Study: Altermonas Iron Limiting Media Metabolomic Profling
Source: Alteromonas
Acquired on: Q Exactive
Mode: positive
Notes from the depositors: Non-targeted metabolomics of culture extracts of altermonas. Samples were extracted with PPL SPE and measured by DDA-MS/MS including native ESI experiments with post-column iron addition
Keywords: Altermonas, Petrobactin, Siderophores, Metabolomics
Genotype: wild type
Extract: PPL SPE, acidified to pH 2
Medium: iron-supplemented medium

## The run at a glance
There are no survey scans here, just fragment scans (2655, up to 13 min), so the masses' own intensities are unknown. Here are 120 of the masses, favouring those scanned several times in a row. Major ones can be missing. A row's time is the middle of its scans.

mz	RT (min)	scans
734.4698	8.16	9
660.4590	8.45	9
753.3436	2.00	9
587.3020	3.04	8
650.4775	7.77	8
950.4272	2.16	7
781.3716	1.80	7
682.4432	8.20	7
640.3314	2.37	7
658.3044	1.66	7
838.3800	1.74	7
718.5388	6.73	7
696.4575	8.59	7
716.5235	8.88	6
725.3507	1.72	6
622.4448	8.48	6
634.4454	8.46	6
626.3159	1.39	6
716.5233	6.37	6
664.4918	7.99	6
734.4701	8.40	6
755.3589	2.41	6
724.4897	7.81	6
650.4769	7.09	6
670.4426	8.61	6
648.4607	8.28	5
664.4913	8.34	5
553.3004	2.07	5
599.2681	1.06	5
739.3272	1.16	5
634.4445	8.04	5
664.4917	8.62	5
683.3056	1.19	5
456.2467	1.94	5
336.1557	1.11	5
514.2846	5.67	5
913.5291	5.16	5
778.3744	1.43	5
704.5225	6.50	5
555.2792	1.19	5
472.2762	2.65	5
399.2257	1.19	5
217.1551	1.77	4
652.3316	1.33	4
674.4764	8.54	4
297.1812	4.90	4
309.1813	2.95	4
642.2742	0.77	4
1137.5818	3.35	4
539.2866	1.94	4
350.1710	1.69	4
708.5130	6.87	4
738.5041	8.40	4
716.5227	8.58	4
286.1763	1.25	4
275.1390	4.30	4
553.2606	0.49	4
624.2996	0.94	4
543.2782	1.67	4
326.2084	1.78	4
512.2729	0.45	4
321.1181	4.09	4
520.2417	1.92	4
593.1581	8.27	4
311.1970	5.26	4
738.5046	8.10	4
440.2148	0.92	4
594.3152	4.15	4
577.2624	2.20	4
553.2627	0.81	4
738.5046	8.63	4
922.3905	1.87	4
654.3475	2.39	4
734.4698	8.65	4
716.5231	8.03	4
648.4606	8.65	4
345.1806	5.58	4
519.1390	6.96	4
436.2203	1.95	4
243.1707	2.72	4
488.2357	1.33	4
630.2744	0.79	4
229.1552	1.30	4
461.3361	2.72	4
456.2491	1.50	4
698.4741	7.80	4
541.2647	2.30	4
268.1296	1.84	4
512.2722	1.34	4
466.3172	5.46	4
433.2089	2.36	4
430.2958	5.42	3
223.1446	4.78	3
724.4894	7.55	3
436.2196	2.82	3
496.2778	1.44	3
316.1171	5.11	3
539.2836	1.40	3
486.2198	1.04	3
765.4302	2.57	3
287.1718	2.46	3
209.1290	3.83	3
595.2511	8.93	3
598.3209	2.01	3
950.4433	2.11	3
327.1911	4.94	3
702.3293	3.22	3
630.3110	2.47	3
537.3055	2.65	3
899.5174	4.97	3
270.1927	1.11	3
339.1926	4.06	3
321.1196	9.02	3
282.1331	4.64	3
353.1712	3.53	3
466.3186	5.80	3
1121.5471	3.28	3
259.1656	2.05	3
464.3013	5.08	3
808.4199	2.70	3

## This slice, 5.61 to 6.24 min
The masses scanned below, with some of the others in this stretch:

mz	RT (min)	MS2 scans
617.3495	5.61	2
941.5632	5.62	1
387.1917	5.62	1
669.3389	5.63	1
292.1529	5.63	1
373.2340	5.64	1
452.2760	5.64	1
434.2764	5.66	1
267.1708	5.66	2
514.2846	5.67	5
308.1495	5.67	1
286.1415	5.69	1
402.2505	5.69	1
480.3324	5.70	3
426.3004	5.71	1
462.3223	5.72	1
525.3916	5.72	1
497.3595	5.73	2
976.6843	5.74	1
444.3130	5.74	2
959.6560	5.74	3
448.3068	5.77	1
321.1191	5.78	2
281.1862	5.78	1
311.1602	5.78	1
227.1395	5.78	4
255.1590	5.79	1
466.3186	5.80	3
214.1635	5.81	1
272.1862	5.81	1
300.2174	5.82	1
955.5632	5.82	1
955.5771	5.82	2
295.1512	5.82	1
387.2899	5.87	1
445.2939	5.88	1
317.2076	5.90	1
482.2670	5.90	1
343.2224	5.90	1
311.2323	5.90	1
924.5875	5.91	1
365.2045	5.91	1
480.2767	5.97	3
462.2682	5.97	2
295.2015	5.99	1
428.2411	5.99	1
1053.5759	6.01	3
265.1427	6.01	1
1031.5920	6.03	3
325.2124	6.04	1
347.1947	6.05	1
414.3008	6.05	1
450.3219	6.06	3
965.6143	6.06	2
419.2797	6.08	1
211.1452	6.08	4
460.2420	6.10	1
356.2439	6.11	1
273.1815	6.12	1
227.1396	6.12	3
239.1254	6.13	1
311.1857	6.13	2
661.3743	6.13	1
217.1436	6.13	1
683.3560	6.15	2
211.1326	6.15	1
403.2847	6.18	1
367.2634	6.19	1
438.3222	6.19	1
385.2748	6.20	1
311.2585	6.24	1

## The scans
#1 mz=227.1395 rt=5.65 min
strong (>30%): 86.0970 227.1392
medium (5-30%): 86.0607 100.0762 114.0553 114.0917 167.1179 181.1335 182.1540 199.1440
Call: Likely formula C11H18N2O3 ([M+H]+, ion C11H19N2O3+). Estimated probability 0.85. Likely class: Carboxylic acids and derivatives.
Peaks:
  227.1392 precursor
  199.1440 C10H19N2O2+ (loss of CO)
  181.1335 C10H17N2O+ (loss of CH2O2)
  167.1179 C9H15N2O+ (loss of C2H4O2)
  114.0917 C6H12NO+
  114.0553 C5H8NO2+
  100.0762 C5H10NO+
  86.0970 C5H12N+
  86.0607 C4H8NO+
Structure candidates for C11H18N2O3 [M+H]+, most likely first:
  cyclo(L-Leu-L-4-Hyp), CC(C)CC1NC(=O)C2CC(O)CN2C1=O 15%
  CC(C)CC1NC(=O)C2C(O)CCN2C1=O 11%
  CCC(C)C1NC(=O)C2CC(O)CN2C1=O 6%
  CCC(C)C1NC(=O)C2C(O)CCN2C1=O 4%
  CC(C)CC1N=C(O)C2CCC(O)N2C1=O 3%
  none of these 61%

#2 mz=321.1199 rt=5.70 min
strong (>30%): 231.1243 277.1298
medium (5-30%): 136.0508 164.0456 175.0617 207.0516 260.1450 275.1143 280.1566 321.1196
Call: Likely formula C14H16N4O5 ([M+H]+, ion C14H17N4O5+). Estimated probability 0.97. Likely class: Carboxylic acids and derivatives.
Peaks:
  321.1196 precursor
  277.1298 C13H17N4O3+ (loss of CO2)
  275.1143 C13H15N4O3+ (loss of CH2O2)
  231.1243 C12H15N4O+ (loss of C2H2O4)
  207.0516 C8H7N4O3+
  175.0617 C8H7N4O+
  164.0456 C7H6N3O2+
  136.0508 C6H6N3O+

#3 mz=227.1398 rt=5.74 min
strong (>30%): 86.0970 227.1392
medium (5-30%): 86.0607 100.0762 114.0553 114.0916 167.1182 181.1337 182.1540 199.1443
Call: Composition C11H19N2O3+; not identified further. Estimated probability 1.00. Likely class: Carboxylic acids and derivatives.
Peaks:
  227.1392 precursor
  199.1443 C10H19N2O2+ (loss of CO)
  181.1337 C10H17N2O+ (loss of CH2O2)
  167.1182 C9H15N2O+ (loss of C2H4O2)
  114.0916 C6H12NO+
  114.0553 C5H8NO2+
  100.0762 C5H10NO+
  86.0970 C5H12N+
  86.0607 C4H8NO+

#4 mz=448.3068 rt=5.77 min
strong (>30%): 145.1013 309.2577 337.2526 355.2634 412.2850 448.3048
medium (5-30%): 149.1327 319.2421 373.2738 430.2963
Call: Composition C26H42NO5+; not identified further. Estimated probability 1.00. Likely class: Steroids and steroid derivatives.
Peaks:
  448.3048 precursor
  430.2963 C26H40NO4+ (loss of H2O)
  412.2850 C26H38NO3+ (loss of 2 H2O)
  373.2738 C24H37O3+ (loss of C2H5NO2)
  355.2634 C24H35O2+ (loss of C2H7NO3)
  337.2526 C24H33O+
  319.2421 C24H31+
  309.2577 C23H33+
  149.1327 C11H17+
  145.1013 C11H13+

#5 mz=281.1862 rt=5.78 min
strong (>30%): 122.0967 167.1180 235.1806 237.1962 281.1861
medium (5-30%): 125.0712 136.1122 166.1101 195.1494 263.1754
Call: Composition C15H25N2O3+; not identified further. Estimated probability 0.99.
Peaks:
  281.1861 precursor
  263.1754 C15H23N2O2+ (loss of H2O)
  237.1962 C14H25N2O+ (loss of CO2)
  235.1806 C14H23N2O+ (loss of CH2O2)
  195.1494 C11H19N2O+ (loss of C4H6O2)
  167.1180 C9H15N2O+
  136.1122 C9H14N+
  125.0712 C6H9N2O+
  122.0967 C8H12N+

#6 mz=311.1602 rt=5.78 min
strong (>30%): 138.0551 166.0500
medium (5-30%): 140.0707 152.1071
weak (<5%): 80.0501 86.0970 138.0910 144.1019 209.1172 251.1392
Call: Likely formula C15H22N2O5 ([M+H]+, ion C15H23N2O5+). Estimated probability 0.77. Likely class: Carboxylic acids and derivatives.
Peaks:
  166.0500 C8H8NO3+
  152.1071 C9H14NO+
  140.0707 C7H10NO2+
  138.0551 C7H8NO2+
  86.0970 C5H12N+

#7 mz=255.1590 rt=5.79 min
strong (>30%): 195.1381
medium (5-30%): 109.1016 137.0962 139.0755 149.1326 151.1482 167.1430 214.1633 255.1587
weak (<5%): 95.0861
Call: Composition C14H23O4+; not identified further. Estimated probability 0.99.
Peaks:
  255.1587 precursor
  195.1381 C12H19O2+ (loss of C2H4O2)
  167.1430 C11H19O+ (loss of C3H4O3)
  151.1482 C11H19+
  149.1326 C11H17+
  139.0755 C8H11O2+
  137.0962 C9H13O+
  109.1016 C8H13+

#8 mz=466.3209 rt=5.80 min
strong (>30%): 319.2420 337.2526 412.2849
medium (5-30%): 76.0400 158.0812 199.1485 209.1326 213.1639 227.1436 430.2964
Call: Fragments with one fitting formula: 76.0400 C2H6NO2+.

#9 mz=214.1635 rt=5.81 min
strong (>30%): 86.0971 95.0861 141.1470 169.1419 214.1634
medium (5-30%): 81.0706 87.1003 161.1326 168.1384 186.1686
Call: Losses from the precursor: CO to 186.1686, CH3NO to 169.1419. Fragments with one fitting formula: 95.0861 C7H11+, 86.0971 C5H12N+, 81.0706 C6H9+.

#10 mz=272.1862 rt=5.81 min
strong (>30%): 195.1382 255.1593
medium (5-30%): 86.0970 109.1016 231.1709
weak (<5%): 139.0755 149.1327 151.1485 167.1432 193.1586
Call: Composition C14H26NO4+; not identified further. Estimated probability 1.00.
Peaks:
  255.1593 C14H23O4+ (loss of NH3)
  195.1382 C12H19O2+ (loss of C2H7NO2)
  139.0755 C8H11O2+
  109.1016 C8H13+

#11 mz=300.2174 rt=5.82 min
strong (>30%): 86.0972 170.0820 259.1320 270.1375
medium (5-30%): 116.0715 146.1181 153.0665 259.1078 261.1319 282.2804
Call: Likely formula C16H29NO4 ([M+H]+, ion C16H30NO4+).

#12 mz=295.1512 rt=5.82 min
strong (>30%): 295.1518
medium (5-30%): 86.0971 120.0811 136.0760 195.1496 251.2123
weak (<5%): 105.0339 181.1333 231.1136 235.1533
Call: Fragments with one fitting formula: 136.0760 C8H10NO+, 86.0971 C5H12N+.

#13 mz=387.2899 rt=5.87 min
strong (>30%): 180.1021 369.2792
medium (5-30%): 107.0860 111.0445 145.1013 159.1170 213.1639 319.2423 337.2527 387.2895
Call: [M+H-2H2O]+ of C25H42O5: Cholic Acid, Methyl Ester, COC(=O)CCC(C)C1CCC2C3C(O)CC4CC(O)CCC4(C)C3CC(O)C12C, or an isomer much like it. Estimated probability 0.95. Likely class: Steroids and steroid derivatives.
Peaks:
  387.2895 precursor
  369.2792 C25H37O2+ (loss of H2O)
  337.2527 C24H33O+
  319.2423 C24H31+
  213.1639 C16H21+
  159.1170 C12H15+
  145.1013 C11H13+
  111.0445 C6H7O2+
  107.0860 C8H11+
Structure candidates for C25H42O5 [M+H-2H2O]+, most likely first:
  Cholic Acid, Methyl Ester, COC(=O)CCC(C)C1CCC2C3C(O)CC4CC(O)CCC4(C)C3CC(O)C12C 46%
  none of these 54%

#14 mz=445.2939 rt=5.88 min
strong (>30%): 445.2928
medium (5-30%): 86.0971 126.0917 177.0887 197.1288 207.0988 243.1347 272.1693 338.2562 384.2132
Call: Fragments with one fitting formula: 126.0917 C7H12NO+, 86.0971 C5H12N+.

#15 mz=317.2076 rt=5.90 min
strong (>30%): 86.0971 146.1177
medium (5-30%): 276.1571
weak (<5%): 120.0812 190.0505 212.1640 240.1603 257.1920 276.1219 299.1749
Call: Likely formula C15H28N2O5 ([M+H]+, ion C15H29N2O5+). Estimated probability 0.75. Likely class: Carboxylic acids and derivatives.
Peaks:
  146.1177 C7H16NO2+
  86.0971 C5H12N+

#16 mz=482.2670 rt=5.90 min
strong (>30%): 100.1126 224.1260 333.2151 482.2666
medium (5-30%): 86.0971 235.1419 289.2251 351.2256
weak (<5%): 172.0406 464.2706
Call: Best ion formula, uncertain: C22H41N3NaO5S+. Another ion of the same compound would help confirm this. Estimated probability 0.63.
Peaks:
  482.2666 precursor
  351.2256 C17H32N2NaO4+
  333.2151 C17H30N2NaO3+
  289.2251 C16H30N2NaO+
  235.1419 C11H20N2NaO2+
  224.1260 C10H19NNaO3+
  100.1126 C6H14N+
  86.0971 C5H12N+

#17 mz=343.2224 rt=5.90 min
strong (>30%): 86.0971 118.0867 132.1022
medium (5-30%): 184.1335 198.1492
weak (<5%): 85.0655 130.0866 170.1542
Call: Likely formula C17H30N2O5 ([M+H]+, ion C17H31N2O5+). Estimated probability 1.00. Likely class: Carboxylic acids and derivatives.
Peaks:
  198.1492 C11H20NO2+
  184.1335 C10H18NO2+
  132.1022 C6H14NO2+
  118.0867 C5H12NO2+
  86.0971 C5H12N+
Structure candidates for C17H30N2O5 [M+H]+, most likely first:
  CC(C)CC(=O)C(=O)NC(CC(C)C)C(=O)NC(C(=O)O)C(C)C (in silico) 7%
  CCC(C)C(=O)C(=O)NC(CC(C)C)C(=O)NC(C(=O)O)C(C)C (in silico) 3%
  none of these 90%

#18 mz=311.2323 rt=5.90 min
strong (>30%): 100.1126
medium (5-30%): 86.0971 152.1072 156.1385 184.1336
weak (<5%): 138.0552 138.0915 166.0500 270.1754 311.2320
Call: Tentative formulas, best first: C17H31N2O3+ 0.55. Top candidate: [M+H]+ of C17H30N2O3. If C17H31N2O3+: assigned product ions: 184.1336 C10H18NO2+, 156.1385 C9H18NO+, 152.1072 C9H14NO+, 100.1126 C6H14N+, 86.0971 C5H12N+.

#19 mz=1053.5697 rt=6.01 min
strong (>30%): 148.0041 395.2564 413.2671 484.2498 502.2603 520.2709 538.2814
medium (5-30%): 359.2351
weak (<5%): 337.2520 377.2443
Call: Composition C52H90N2NaO14S2+; not identified further. Estimated probability 1.00. Likely class: Steroids and steroid derivatives.

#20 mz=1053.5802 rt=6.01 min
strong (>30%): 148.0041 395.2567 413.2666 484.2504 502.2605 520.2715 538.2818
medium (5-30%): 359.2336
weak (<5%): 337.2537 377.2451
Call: Composition C52H90N2NaO14S2+; not identified further. Estimated probability 1.00. Likely class: Steroids and steroid derivatives.

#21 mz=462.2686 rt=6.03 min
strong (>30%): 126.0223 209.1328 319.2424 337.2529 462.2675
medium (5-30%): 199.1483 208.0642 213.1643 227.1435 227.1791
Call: Best ion formula, uncertain: C26H40NO4S+. Estimated probability 0.64.
Peaks:
  462.2675 precursor
  337.2529 C24H33O+
  319.2424 C24H31+
  227.1791 C17H23+
  227.1435 C16H19O+
  213.1643 C16H21+
  209.1328 C16H17+
  208.0642 C7H14NO4S+
  199.1483 C15H19+
  126.0223 C2H8NO3S+

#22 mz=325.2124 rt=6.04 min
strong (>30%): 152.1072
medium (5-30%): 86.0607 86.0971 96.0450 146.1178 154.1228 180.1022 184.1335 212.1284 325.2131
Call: Best ion formula, uncertain: C17H29N2O4+. Estimated probability 0.76.
Peaks:
  325.2131 precursor
  212.1284 C11H18NO3+
  184.1335 C10H18NO2+
  180.1022 C10H14NO2+
  154.1228 C9H16NO+
  152.1072 C9H14NO+
  146.1178 C7H16NO2+
  96.0450 C5H6NO+
  86.0971 C5H12N+
  86.0607 C4H8NO+

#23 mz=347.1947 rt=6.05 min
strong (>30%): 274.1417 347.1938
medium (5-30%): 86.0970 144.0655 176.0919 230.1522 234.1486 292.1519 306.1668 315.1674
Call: Best ion formula, uncertain: C17H28N2NaO4+. Another ion of the same compound would help confirm this. Estimated probability 0.75.
Peaks:
  347.1938 precursor
  315.1674 C16H24N2NaO3+ (loss of CH4O)
  306.1668 C15H25NNaO4+ (loss of C2H3N)
  292.1519 C14H23NNaO4+ (loss of C3H5N)
  274.1417 C14H21NNaO3+ (loss of C3H7NO)
  234.1486 C14H20NO2+
  230.1522 C13H21NNaO+
  176.0919 C7H14NO4+
  144.0655 C6H10NO3+
  86.0970 C5H12N+

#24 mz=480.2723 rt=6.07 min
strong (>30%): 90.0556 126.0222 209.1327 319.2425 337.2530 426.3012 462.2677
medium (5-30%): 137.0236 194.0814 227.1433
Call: Fragments with one fitting formula: 90.0556 C3H8NO2+.

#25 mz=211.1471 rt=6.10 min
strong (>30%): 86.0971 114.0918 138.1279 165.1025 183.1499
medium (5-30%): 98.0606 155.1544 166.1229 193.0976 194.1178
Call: [M+H]+ of C11H18N2O2; a weak lead is Cyclo(proline-leucine), CC(C)CC1NC(=O)C2CCCN2C1=O or something close to it. Estimated probability 0.53. Likely class: Carboxylic acids and derivatives.
Peaks:
  194.1178 C11H16NO2+ (loss of NH3)
  183.1499 C10H19N2O+ (loss of CO)
  166.1229 C10H16NO+ (loss of CH3NO)
  165.1025 C9H13N2O+ (loss of C2H6O)
  155.1544 C9H19N2+ (loss of C2O2)
  138.1279 C9H16N+ (loss of C2H3NO2)
  114.0918 C6H12NO+ (loss of C5H7NO)
  98.0606 C5H8NO+
  86.0971 C5H12N+
Structure candidates for C11H18N2O2 [M+H]+, most likely first:
  Cyclo(proline-leucine), CC(C)CC1NC(=O)C2CCCN2C1=O 22%
  CCCCC1NC(=O)C2CCCN2C1=O 3%
  none of these 75%

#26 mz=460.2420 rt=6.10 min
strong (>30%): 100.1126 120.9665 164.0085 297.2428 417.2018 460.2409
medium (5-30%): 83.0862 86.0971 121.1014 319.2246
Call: Probably LPE 15:1, C20H40NO7P, as [M+Na]+. Estimated probability 0.90.
Peaks:
  460.2409 precursor
  417.2018 C18H35NaO7P+ (loss of C2H5N)
  319.2246 C18H32NaO3+
  297.2428 C18H33O3+
  164.0085 C2H8NNaO4P+
  121.1014 C9H13+
  100.1126 C6H14N+
  86.0971 C5H12N+
  83.0862 C6H11+

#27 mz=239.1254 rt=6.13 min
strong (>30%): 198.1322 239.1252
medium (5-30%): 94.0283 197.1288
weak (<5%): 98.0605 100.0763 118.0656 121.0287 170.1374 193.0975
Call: Composition C11H20NaO4+; not identified further. Another ion of the same compound would help confirm this.

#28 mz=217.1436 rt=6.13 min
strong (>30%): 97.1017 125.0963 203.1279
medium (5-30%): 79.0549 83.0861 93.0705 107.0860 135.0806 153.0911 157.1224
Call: Likely Dimethyl azelate, COC(=O)CCCCCCCC(=O)OC (C11H20O4, [M+H]+). Estimated probability 0.71. Likely class: Fatty Acyls.
Peaks:
  203.1279 C10H19O4+ (loss of CH2)
  157.1224 C9H17O2+ (loss of C2H4O2)
  153.0911 C9H13O2+
  135.0806 C9H11O+
  125.0963 C8H13O+ (loss of C3H8O3)
  107.0860 C8H11+
  97.1017 C7H13+
  93.0705 C7H9+
  83.0861 C6H11+
  79.0549 C6H7+
Structure candidates for C11H20O4 [M+H]+, most likely first:
  Dimethyl azelate, COC(=O)CCCCCCCC(=O)OC 71%
  10-Methoxy-10-oxodecanoic acid, COC(=O)CCCCCCCCC(=O)O 4%
  none of these 25%

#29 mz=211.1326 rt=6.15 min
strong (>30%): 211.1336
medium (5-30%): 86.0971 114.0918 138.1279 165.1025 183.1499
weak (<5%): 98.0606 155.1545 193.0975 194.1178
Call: Fragments with one fitting formula: 165.1025 C9H13N2O+, 138.1279 C9H16N+, 86.0971 C5H12N+.

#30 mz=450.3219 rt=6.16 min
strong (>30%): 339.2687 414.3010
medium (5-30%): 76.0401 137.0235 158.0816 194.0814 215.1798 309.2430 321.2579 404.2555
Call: [M+H]+ of Glycoursodeoxycholic acid (C26H43NO5); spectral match. CC(CCC(=O)NCC(=O)O)C1CCC2C3C(O)CC4CC(O)CCC4(C)C3CCC12C The spectrum does not separate it from glycodeoxycholic acid (CC(CCC(=O)NCC(=O)O)C1CCC2C3CCC4CC(O)CCC4(C)C3CC(O)C12C). (Steroids and steroid derivatives).
Peaks:
  414.3010 C26H40NO3+ (loss of 2 H2O)
  339.2687 C24H35O+
  321.2579 C24H33+
  215.1798 C16H23+
  158.0816 C7H12NO3+
  76.0401 C2H6NO2+

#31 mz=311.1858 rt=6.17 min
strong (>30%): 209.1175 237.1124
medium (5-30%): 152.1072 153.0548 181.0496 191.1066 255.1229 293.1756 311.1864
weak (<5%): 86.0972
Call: Best ion formula, uncertain: C17H27O5+. Estimated probability 0.83.
Peaks:
  311.1864 precursor
  293.1756 C17H25O4+ (loss of H2O)
  255.1229 C13H19O5+ (loss of C4H8)
  237.1124 C13H17O4+ (loss of C4H10O)
  209.1175 C12H17O3+
  191.1066 C12H15O2+
  181.0496 C9H9O4+
  153.0548 C8H9O3+

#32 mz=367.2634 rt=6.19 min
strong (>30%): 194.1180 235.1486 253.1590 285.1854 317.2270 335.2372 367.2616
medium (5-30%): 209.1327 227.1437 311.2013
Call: Tentative formulas, best first: C25H35O2+ 0.88. If C25H35O2+: assigned ions: 335.2372 C24H31O+, 317.2270 C24H29+, 311.2013 C21H27O2+, 285.1854 C19H25O2+, 253.1590 C18H21O+, 235.1486 C18H19+, 227.1437 C16H19O+, 209.1327 C16H17+. Losses from the precursor: CH4O to 335.2372, C4H8 to 311.2013.

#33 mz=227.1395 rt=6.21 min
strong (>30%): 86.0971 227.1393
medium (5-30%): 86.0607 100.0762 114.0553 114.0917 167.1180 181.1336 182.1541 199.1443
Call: Composition C11H19N2O3+; not identified further. Estimated probability 1.00. Likely class: Carboxylic acids and derivatives.
Peaks:
  227.1393 precursor
  199.1443 C10H19N2O2+ (loss of CO)
  181.1336 C10H17N2O+ (loss of CH2O2)
  167.1180 C9H15N2O+ (loss of C2H4O2)
  114.0917 C6H12NO+
  114.0553 C5H8NO2+
  100.0762 C5H10NO+
  86.0971 C5H12N+
  86.0607 C4H8NO+

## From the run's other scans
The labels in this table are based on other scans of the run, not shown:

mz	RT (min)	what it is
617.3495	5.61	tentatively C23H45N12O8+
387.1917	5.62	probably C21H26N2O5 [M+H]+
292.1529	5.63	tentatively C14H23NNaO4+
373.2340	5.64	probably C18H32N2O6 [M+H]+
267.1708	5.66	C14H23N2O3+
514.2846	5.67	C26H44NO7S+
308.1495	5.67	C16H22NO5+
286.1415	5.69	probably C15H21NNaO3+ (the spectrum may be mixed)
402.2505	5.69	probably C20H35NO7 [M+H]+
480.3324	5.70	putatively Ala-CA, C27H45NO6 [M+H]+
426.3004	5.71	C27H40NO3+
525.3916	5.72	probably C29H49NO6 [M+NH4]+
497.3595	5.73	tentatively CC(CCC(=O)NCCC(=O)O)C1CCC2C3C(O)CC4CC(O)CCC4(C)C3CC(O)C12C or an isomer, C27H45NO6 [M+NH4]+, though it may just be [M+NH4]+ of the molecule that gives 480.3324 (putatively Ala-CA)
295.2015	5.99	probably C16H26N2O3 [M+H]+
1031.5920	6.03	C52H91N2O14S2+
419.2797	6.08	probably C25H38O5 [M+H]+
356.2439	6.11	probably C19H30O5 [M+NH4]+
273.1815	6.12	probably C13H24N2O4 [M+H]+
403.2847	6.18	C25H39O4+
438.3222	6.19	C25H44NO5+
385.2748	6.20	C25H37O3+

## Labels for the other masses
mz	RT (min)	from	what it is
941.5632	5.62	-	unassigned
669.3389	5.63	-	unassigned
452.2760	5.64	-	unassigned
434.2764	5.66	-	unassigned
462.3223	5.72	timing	probably [M+H-H2O]+ of the molecule that gives 480.3324 (putatively Ala-CA)
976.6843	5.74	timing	probably [2M+NH4]+ of the molecule that gives 480.3324 (putatively Ala-CA)
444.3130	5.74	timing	probably [M+H-2H2O]+ of the molecule that gives 480.3324 (putatively Ala-CA)
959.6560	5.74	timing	probably [2M+H]+ of the molecule that gives 480.3324 (putatively Ala-CA)
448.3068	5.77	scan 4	C26H42NO5+
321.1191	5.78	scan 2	probably C14H16N4O5 [M+H]+
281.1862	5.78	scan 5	C15H25N2O3+
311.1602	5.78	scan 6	probably C15H22N2O5 [M+H]+
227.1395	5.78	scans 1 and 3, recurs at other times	probably C11H18N2O3 [M+H]+ (perhaps background, or a peak's tail)
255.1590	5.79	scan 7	C14H23O4+
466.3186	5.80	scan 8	unassigned
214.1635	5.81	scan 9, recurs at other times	unassigned (perhaps background, or a peak's tail)
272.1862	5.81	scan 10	C14H26NO4+
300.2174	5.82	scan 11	probably C16H29NO4 [M+H]+
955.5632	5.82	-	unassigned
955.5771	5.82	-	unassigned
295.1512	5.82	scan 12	unassigned
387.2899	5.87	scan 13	Cholic Acid, Methyl Ester or an isomer, C25H42O5 [M+H-2H2O]+
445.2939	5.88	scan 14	unassigned
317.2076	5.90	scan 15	probably C15H28N2O5 [M+H]+
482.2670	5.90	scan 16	tentatively C22H41N3NaO5S+
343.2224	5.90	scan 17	probably C17H30N2O5 [M+H]+
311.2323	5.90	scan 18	unassigned
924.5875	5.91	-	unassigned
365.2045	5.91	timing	probably [M+Na]+ of the molecule that gives 343.2224 (C17H30N2O5)
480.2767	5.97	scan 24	unassigned
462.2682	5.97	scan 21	tentatively C26H40NO4S+
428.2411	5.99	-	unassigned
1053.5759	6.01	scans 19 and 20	C52H90N2NaO14S2+
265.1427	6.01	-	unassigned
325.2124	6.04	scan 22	tentatively C17H29N2O4+
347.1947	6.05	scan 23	tentatively C17H28N2NaO4+
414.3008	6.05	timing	probably [M+H-2H2O]+ of the molecule that gives 450.3219 (putatively Glycoursodeoxycholic acid or an isomer)
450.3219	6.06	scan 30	putatively Glycoursodeoxycholic acid or an isomer, C26H43NO5 [M+H]+
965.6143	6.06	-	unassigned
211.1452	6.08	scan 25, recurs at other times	tentatively Cyclo(proline-leucine) or an isomer, C11H18N2O2 [M+H]+ (perhaps background, or a peak's tail)
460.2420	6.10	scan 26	likely LPE 15:1, C20H40NO7P [M+Na]+
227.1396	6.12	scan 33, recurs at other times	C11H19N2O3+ (perhaps background, or a peak's tail)
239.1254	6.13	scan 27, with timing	probably [M+Na]+ of the molecule that gives 217.1436 (likely Dimethyl azelate)
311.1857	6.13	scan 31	tentatively C17H27O5+
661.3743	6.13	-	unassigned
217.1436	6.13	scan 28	likely Dimethyl azelate, C11H20O4 [M+H]+
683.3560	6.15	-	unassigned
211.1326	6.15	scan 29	unassigned
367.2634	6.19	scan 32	unassigned
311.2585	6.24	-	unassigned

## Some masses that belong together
- At 5.70 min, 5 masses probably come from one molecule, putatively Ala-CA (C27H45NO6): 480.3324 [M+H]+, 462.3223 [M+H-H2O]+, 444.3130 [M+H-2H2O]+, 959.6560 [2M+H]+ and 976.6843 [2M+NH4]+.
- At 5.90 min, 2 masses probably come from one molecule, C17H30N2O5: 343.2224 [M+H]+ and 365.2045 [M+Na]+.
- At 6.06 min, 2 masses probably come from one molecule, putatively Glycoursodeoxycholic acid or an isomer (C26H43NO5): 450.3219 [M+H]+ and 414.3008 [M+H-2H2O]+.
- At 6.13 min, 2 masses probably come from one molecule, likely Dimethyl azelate (C11H20O4): 217.1436 [M+H]+ and 239.1254 [M+Na]+.